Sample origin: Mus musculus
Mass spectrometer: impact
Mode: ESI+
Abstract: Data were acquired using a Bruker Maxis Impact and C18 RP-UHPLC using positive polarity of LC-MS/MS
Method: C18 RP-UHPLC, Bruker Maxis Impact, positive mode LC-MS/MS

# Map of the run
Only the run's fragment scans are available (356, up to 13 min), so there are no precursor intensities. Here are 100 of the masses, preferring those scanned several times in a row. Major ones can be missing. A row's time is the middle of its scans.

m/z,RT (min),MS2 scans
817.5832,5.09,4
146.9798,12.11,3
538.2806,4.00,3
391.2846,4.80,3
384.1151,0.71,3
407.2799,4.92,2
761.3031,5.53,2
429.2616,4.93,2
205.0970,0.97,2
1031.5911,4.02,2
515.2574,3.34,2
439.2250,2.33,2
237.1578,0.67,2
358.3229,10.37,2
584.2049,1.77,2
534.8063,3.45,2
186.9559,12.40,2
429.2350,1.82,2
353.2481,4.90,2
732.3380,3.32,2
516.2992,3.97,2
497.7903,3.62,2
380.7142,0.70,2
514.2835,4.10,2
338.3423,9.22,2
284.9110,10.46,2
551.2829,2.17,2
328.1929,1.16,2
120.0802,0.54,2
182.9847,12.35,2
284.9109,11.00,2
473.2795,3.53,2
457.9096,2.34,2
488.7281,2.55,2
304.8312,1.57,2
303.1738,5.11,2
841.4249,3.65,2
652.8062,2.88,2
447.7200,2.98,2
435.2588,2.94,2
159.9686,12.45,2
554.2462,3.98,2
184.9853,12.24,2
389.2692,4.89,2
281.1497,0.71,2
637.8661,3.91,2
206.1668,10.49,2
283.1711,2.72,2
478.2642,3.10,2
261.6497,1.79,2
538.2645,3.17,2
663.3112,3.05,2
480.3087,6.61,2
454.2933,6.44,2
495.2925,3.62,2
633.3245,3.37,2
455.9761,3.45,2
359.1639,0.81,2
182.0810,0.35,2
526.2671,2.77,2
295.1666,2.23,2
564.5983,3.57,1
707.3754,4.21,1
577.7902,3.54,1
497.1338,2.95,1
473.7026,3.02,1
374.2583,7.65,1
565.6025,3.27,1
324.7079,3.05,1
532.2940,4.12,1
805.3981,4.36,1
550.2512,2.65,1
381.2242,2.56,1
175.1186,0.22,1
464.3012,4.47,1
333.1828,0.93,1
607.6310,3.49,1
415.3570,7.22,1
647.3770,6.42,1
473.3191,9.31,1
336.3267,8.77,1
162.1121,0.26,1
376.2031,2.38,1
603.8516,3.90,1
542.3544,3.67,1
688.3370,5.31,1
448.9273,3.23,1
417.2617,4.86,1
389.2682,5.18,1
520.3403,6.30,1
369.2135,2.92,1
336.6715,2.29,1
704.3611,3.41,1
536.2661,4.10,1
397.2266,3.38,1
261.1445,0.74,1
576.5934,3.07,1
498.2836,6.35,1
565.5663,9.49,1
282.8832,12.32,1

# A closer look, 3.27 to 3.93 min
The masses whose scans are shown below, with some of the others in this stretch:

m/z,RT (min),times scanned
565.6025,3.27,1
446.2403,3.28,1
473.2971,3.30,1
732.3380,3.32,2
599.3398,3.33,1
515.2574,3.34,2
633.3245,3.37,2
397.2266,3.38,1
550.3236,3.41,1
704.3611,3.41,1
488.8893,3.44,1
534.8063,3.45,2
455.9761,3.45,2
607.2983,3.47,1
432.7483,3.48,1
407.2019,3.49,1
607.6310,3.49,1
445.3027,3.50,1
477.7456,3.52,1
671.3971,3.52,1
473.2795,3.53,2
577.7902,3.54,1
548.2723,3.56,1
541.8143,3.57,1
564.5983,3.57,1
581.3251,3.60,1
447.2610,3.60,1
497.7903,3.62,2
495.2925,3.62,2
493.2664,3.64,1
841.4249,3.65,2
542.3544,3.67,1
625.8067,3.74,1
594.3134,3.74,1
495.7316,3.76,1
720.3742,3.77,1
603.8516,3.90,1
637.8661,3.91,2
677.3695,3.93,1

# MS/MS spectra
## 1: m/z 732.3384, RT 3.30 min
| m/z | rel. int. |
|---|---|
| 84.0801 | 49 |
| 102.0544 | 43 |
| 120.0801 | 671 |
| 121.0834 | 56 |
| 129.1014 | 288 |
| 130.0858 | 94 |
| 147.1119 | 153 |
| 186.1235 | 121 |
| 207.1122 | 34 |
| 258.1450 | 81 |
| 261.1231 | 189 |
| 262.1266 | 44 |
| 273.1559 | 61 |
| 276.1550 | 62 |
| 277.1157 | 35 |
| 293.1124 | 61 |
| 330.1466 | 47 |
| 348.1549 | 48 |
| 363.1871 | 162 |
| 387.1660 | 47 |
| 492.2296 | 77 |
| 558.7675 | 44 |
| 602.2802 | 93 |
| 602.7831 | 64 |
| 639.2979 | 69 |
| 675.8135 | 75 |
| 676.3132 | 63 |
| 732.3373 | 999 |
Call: Low-mass fragments fit 147.1119 C6H15N2O2+, 130.0858 C6H12NO2+, 129.1014 C6H13N2O+, 102.0544 C4H8NO2+, 84.0801 C5H10N+. No confident formula. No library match.

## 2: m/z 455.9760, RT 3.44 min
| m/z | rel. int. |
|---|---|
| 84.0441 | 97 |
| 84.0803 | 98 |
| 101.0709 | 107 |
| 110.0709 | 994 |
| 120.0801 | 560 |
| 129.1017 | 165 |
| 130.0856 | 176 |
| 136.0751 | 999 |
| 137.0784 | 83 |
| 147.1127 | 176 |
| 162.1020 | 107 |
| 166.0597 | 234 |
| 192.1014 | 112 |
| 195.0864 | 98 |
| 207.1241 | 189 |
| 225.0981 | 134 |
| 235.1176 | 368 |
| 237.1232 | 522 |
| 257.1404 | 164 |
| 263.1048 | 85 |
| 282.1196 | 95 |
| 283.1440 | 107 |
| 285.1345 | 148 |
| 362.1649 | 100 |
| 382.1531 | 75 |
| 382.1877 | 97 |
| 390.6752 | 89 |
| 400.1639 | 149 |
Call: Low-mass fragments fit 162.1020 C9H12N3+, 147.1127 C6H15N2O2+, 136.0751 C8H10NO+, 130.0856 C6H12NO2+, 129.1017 C6H13N2O+, 110.0709 C5H8N3+, 101.0709 C4H9N2O+, 84.0803 C5H10N+, 84.0441 C4H6NO+. Possible markers: 136.0751 (tyrosine immonium), 110.0709 (histidine immonium). No confident formula. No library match.

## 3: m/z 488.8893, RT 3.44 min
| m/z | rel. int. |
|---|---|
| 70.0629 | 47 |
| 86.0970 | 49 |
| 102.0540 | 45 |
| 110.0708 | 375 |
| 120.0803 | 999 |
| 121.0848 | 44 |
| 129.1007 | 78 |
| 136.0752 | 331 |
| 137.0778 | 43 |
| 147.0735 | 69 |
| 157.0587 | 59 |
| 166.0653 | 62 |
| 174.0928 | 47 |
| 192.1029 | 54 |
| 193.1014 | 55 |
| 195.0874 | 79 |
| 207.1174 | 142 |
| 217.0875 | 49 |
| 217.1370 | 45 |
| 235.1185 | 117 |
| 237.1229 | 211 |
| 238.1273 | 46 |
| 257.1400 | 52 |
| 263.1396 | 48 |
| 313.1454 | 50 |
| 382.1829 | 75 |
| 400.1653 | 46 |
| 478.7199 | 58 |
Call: Low-mass fragments fit 136.0752 C8H10NO+, 110.0708 C5H8N3+. Possible markers: 136.0752 (tyrosine immonium), 110.0708 (histidine immonium). No confident formula. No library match.

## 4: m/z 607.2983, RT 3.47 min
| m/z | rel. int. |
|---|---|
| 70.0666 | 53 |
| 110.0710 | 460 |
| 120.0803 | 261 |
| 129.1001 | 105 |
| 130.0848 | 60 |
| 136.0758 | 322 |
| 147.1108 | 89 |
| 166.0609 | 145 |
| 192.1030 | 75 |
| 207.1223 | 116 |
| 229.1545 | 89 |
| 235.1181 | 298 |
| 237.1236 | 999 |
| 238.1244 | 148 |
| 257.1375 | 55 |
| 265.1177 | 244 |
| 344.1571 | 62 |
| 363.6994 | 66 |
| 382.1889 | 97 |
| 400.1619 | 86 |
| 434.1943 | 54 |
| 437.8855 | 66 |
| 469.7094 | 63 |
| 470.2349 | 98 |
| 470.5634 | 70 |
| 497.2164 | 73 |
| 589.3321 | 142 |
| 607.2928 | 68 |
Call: Low-mass fragments fit 136.0758 C8H10NO+, 110.0710 C5H8N3+. Possible markers: 136.0758 (tyrosine immonium), 110.0710 (histidine immonium). No confident formula. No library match.

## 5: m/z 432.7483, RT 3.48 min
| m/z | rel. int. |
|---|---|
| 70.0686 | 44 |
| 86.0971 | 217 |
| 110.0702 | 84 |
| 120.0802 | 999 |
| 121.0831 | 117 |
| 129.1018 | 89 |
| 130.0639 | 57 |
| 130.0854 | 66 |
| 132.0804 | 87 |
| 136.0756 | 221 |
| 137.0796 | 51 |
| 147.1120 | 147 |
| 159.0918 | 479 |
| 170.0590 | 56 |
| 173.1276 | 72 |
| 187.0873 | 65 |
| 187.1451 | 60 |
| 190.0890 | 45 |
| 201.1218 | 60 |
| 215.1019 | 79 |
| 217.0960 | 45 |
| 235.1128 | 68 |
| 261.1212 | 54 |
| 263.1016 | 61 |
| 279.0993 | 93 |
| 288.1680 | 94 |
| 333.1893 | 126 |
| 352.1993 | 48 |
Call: Low-mass fragments fit 173.1276 C8H17N2O2+, 147.1120 C6H15N2O2+, 136.0756 C8H10NO+, 132.0804 C9H10N+, 130.0854 C6H12NO2+, 129.1018 C6H13N2O+. Possible markers: 136.0756 (tyrosine immonium). No confident formula. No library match.

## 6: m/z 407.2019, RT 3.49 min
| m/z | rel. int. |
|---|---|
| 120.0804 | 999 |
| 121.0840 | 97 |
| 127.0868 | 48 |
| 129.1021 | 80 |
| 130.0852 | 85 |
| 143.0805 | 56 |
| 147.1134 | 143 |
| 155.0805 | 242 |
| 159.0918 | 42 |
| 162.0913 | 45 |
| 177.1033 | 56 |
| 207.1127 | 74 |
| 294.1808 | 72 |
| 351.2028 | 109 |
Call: Low-mass fragments fit 143.0805 C6H11N2O2+, 129.1021 C6H13N2O+. No confident formula. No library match.

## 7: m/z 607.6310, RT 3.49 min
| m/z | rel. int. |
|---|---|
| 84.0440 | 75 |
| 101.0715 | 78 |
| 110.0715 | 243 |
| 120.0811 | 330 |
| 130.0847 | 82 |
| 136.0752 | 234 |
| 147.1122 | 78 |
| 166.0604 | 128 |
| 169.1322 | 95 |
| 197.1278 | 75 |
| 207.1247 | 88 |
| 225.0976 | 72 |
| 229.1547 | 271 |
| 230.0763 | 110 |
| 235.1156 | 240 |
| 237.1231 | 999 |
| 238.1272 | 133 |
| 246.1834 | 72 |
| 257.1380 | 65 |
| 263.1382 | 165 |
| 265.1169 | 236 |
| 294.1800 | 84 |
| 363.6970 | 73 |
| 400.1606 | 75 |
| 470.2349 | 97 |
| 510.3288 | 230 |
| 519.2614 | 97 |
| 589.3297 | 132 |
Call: Low-mass fragments fit 147.1122 C6H15N2O2+, 136.0752 C8H10NO+, 84.0440 C4H6NO+. Possible markers: 136.0752 (tyrosine immonium). No confident formula. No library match.

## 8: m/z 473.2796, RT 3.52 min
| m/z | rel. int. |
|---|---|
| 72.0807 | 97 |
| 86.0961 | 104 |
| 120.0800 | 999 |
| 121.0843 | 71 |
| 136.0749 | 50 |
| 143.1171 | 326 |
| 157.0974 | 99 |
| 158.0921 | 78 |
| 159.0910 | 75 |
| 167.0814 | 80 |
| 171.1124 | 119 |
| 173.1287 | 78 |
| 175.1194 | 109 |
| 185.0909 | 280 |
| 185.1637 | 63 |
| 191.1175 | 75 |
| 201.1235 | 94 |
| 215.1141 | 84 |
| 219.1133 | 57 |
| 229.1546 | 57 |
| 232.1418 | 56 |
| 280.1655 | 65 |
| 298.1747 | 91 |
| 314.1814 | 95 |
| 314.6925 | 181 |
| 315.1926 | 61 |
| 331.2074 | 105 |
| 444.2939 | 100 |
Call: Likely formula C22H40N4O5S ([M+H]+, ion C22H41N4O5S+). A better scan would help confirm this. (p = 0.81).
Peak assignments:
298.1747 C14H24N3O4+
280.1655 C14H22N3O3+
229.1546 C11H21N2O3+
201.1235 C9H17N2O3+
191.1175 C11H15N2O+
185.1637 C10H21N2O+
185.0909 C8H13N2O3+
173.1287 C8H17N2O2+
171.1124 C8H15N2O2+
167.0814 C8H11N2O2+
159.0910 C10H11N2+
158.0921 C6H12N3O2+
157.0974 C7H13N2O2+
143.1171 C7H15N2O+
136.0749 C8H10NO+
86.0961 C5H12N+
72.0807 C4H10N+

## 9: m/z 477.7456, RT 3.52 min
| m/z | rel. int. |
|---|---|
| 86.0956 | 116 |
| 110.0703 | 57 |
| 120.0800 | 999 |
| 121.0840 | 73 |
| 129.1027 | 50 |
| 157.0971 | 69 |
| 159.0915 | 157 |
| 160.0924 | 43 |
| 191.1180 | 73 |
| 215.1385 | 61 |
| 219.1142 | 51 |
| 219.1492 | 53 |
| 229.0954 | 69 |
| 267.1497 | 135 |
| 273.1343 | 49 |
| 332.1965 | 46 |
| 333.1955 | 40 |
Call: Low-mass fragments fit 159.0915 C10H11N2+, 157.0971 C7H13N2O2+, 86.0956 C5H12N+. Possible markers: 159.0915 (tryptophan immonium). No confident formula. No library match.

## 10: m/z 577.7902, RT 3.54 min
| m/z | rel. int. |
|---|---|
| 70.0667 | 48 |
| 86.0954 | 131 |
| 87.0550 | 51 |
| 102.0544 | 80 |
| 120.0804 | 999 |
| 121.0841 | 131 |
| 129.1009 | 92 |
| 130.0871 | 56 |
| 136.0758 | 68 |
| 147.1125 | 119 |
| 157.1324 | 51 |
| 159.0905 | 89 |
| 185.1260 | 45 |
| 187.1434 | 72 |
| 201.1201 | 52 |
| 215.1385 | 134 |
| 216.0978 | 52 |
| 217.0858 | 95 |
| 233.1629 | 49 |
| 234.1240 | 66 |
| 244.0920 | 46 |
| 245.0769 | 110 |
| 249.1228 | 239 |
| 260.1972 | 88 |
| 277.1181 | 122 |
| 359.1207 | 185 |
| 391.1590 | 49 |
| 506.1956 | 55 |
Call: Low-mass fragments fit 147.1125 C6H15N2O2+, 136.0758 C8H10NO+, 102.0544 C4H8NO2+, 87.0550 C3H7N2O+. No confident formula. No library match.

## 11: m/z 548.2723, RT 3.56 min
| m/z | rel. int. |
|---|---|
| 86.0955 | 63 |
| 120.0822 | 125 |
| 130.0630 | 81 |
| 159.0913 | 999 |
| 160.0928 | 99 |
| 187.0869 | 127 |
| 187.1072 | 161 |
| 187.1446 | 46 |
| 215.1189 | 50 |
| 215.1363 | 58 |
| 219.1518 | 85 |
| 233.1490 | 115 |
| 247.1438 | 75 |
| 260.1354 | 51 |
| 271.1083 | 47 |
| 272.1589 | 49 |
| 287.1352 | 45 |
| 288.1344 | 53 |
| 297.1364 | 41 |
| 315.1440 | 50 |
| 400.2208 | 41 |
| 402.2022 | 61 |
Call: Likely formula C26H37N5O8 ([M+H]+, ion C26H38N5O8+). (p = 0.86). Likely class: Polypeptides.
Peak assignments:
400.2208 C22H30N3O4+
272.1589 C12H22N3O4+
247.1438 C14H19N2O2+
233.1490 C10H21N2O4+
187.1072 C8H15N2O3+
187.0869 C11H11N2O+
159.0913 C10H11N2+
86.0955 C5H12N+

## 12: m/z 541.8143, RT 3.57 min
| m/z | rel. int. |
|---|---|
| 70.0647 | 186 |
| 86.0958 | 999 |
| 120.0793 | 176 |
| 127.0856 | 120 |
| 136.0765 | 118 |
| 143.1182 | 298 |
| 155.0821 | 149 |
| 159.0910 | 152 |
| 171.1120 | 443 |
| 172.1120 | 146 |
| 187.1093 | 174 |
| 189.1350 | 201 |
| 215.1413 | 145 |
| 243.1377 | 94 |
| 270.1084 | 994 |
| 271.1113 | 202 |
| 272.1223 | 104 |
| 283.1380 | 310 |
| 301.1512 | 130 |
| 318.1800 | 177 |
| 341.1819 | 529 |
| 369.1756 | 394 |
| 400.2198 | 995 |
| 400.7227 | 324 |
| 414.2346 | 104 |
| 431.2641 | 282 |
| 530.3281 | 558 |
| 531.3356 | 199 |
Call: Low-mass fragments fit 172.1120 C12H14N+, 171.1120 C8H15N2O2+, 159.0910 C10H11N2+, 86.0958 C5H12N+, 70.0647 C4H8N+. Possible markers: 159.0910 (tryptophan immonium), 86.0958 (leucine or isoleucine immonium), 70.0647 (proline immonium). No confident formula. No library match.

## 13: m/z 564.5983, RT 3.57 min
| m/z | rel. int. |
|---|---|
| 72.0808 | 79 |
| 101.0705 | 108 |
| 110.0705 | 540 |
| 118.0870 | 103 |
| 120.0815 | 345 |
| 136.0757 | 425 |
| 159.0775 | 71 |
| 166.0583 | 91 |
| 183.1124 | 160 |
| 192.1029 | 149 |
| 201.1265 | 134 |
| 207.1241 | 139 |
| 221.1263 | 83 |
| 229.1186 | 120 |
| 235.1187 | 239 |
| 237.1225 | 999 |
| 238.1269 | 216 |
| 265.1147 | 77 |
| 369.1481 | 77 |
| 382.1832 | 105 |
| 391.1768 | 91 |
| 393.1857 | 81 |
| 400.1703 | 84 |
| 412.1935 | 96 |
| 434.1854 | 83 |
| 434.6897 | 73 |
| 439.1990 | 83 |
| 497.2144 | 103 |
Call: Low-mass fragments fit 136.0757 C8H10NO+, 110.0705 C5H8N3+, 101.0705 C4H9N2O+, 72.0808 C4H10N+. Possible markers: 136.0757 (tyrosine immonium), 110.0705 (histidine immonium). No confident formula. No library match.

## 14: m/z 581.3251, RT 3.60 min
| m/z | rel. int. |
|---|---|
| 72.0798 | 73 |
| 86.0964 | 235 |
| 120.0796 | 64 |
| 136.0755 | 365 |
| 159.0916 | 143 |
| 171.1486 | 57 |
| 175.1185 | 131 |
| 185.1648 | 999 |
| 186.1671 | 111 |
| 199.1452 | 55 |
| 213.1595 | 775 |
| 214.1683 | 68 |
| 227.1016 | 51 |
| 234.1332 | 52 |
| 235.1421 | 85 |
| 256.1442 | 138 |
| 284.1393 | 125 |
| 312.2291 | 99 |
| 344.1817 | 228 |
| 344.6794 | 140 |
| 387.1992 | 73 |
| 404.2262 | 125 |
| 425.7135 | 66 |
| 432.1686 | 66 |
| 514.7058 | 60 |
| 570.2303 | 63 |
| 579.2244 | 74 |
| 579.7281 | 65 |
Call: Low-mass fragments fit 171.1486 C9H19N2O+, 159.0916 C10H11N2+, 136.0755 C8H10NO+, 86.0964 C5H12N+. Possible markers: 136.0755 (tyrosine immonium), 86.0964 (leucine or isoleucine immonium). No confident formula. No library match.

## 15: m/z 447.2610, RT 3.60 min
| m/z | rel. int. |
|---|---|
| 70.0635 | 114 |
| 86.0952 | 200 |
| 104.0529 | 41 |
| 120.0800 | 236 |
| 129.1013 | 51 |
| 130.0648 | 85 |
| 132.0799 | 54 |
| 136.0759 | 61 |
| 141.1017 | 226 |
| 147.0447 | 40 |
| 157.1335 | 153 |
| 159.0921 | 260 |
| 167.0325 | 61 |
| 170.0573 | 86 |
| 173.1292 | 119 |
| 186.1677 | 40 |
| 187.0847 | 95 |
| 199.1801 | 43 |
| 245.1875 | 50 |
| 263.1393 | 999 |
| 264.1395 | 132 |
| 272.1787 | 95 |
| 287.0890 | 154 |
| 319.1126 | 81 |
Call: Tentative composition C23H35N4O5+.

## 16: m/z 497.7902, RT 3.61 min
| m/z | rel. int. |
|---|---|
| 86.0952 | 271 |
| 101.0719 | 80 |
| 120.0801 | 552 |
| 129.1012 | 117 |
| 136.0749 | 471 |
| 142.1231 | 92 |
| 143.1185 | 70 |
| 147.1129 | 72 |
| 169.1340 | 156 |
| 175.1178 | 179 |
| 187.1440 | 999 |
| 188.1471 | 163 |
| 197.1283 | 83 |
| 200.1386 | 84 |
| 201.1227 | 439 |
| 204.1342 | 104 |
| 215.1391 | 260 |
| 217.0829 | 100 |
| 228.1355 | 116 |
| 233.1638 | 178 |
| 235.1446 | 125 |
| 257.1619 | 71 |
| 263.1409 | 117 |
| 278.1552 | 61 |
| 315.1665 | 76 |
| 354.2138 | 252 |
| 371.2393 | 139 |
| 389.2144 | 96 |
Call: Low-mass fragments fit 136.0749 C8H10NO+. Possible markers: 136.0749 (tyrosine immonium). No confident formula. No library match.

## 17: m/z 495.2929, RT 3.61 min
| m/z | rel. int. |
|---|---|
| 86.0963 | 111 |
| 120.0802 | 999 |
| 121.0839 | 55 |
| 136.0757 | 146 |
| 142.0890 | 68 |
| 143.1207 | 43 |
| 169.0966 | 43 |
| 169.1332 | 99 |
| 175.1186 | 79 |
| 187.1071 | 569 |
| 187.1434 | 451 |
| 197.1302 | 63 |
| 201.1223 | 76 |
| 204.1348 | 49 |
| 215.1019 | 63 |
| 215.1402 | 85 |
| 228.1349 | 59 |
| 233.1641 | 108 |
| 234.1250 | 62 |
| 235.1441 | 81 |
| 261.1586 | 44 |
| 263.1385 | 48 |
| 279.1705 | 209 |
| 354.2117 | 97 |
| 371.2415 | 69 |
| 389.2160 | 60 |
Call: Low-mass fragments fit 169.1332 C9H17N2O+, 136.0757 C8H10NO+, 86.0963 C5H12N+. No confident formula. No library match.

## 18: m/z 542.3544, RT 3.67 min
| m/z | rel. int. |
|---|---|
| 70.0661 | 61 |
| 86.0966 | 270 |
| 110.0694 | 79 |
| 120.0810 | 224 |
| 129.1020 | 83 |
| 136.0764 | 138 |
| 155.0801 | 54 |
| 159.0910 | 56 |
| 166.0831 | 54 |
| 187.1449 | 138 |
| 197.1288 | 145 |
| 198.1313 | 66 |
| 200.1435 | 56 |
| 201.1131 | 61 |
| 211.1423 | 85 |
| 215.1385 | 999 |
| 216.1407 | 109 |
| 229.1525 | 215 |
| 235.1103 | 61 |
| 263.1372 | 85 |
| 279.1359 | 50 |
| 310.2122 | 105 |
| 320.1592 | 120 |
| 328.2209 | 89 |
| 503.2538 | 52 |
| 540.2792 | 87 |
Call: Likely formula C26H47N5O7 ([M+H]+, ion C26H48N5O7+). (p = 0.86).
Peak assignments:
328.2209 C16H30N3O4+
310.2122 C16H28N3O3+
235.1103 C17H15O+
215.1385 C10H19N2O3+
201.1131 C11H13N4+
200.1435 C14H18N+
197.1288 C10H17N2O2+
159.0910 C10H11N2+
155.0801 C7H11N2O2+
129.1020 C6H13N2O+
86.0966 C5H12N+

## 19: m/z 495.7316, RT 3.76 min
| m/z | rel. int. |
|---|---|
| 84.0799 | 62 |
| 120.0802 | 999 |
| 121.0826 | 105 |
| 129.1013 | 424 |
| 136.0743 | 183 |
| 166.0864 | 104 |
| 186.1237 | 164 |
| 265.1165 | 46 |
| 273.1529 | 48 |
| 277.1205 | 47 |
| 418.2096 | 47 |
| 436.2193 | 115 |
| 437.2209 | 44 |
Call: Low-mass fragments fit 84.0799 C5H10N+. No confident formula. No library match.

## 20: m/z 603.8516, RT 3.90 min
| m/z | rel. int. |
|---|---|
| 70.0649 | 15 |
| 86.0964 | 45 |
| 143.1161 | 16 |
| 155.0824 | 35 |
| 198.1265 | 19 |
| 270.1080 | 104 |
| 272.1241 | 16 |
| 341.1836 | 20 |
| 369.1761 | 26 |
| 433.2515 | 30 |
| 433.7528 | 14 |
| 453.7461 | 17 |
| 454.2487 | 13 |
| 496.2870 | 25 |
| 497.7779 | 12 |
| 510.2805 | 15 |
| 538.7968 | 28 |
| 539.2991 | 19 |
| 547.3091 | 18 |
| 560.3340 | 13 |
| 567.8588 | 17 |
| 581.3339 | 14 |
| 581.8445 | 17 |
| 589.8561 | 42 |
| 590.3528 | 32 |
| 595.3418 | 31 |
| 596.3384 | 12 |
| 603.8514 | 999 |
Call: Low-mass fragments fit 86.0964 C5H12N+, 70.0649 C4H8N+. Possible markers: 86.0964 (leucine or isoleucine immonium). No confident formula. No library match.

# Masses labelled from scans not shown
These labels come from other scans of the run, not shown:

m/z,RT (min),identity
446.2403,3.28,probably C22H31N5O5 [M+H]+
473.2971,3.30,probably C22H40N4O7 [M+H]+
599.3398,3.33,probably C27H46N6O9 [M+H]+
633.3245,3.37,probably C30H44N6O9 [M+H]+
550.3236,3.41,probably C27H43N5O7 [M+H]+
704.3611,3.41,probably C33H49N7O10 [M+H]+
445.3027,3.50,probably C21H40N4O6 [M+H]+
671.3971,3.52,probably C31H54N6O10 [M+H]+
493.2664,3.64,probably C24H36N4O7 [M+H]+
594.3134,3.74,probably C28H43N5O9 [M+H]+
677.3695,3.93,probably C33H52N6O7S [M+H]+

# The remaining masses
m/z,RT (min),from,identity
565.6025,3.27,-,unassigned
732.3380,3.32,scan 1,unassigned
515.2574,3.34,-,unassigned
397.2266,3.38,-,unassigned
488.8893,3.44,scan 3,unassigned
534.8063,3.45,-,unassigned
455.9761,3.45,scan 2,unassigned
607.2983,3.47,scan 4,unassigned
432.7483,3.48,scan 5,unassigned
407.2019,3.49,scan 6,unassigned
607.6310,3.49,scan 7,unassigned
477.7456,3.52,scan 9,unassigned
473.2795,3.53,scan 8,probably C22H40N4O5S [M+H]+
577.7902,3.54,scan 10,unassigned
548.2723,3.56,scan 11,probably C26H37N5O8 [M+H]+
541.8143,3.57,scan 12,unassigned
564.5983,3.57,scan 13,unassigned
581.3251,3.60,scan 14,unassigned
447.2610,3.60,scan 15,tentatively C23H35N4O5+
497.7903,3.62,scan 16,unassigned
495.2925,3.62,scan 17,unassigned
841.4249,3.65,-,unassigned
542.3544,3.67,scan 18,probably C26H47N5O7 [M+H]+
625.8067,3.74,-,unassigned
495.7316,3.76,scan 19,unassigned
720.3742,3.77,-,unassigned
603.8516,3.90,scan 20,unassigned
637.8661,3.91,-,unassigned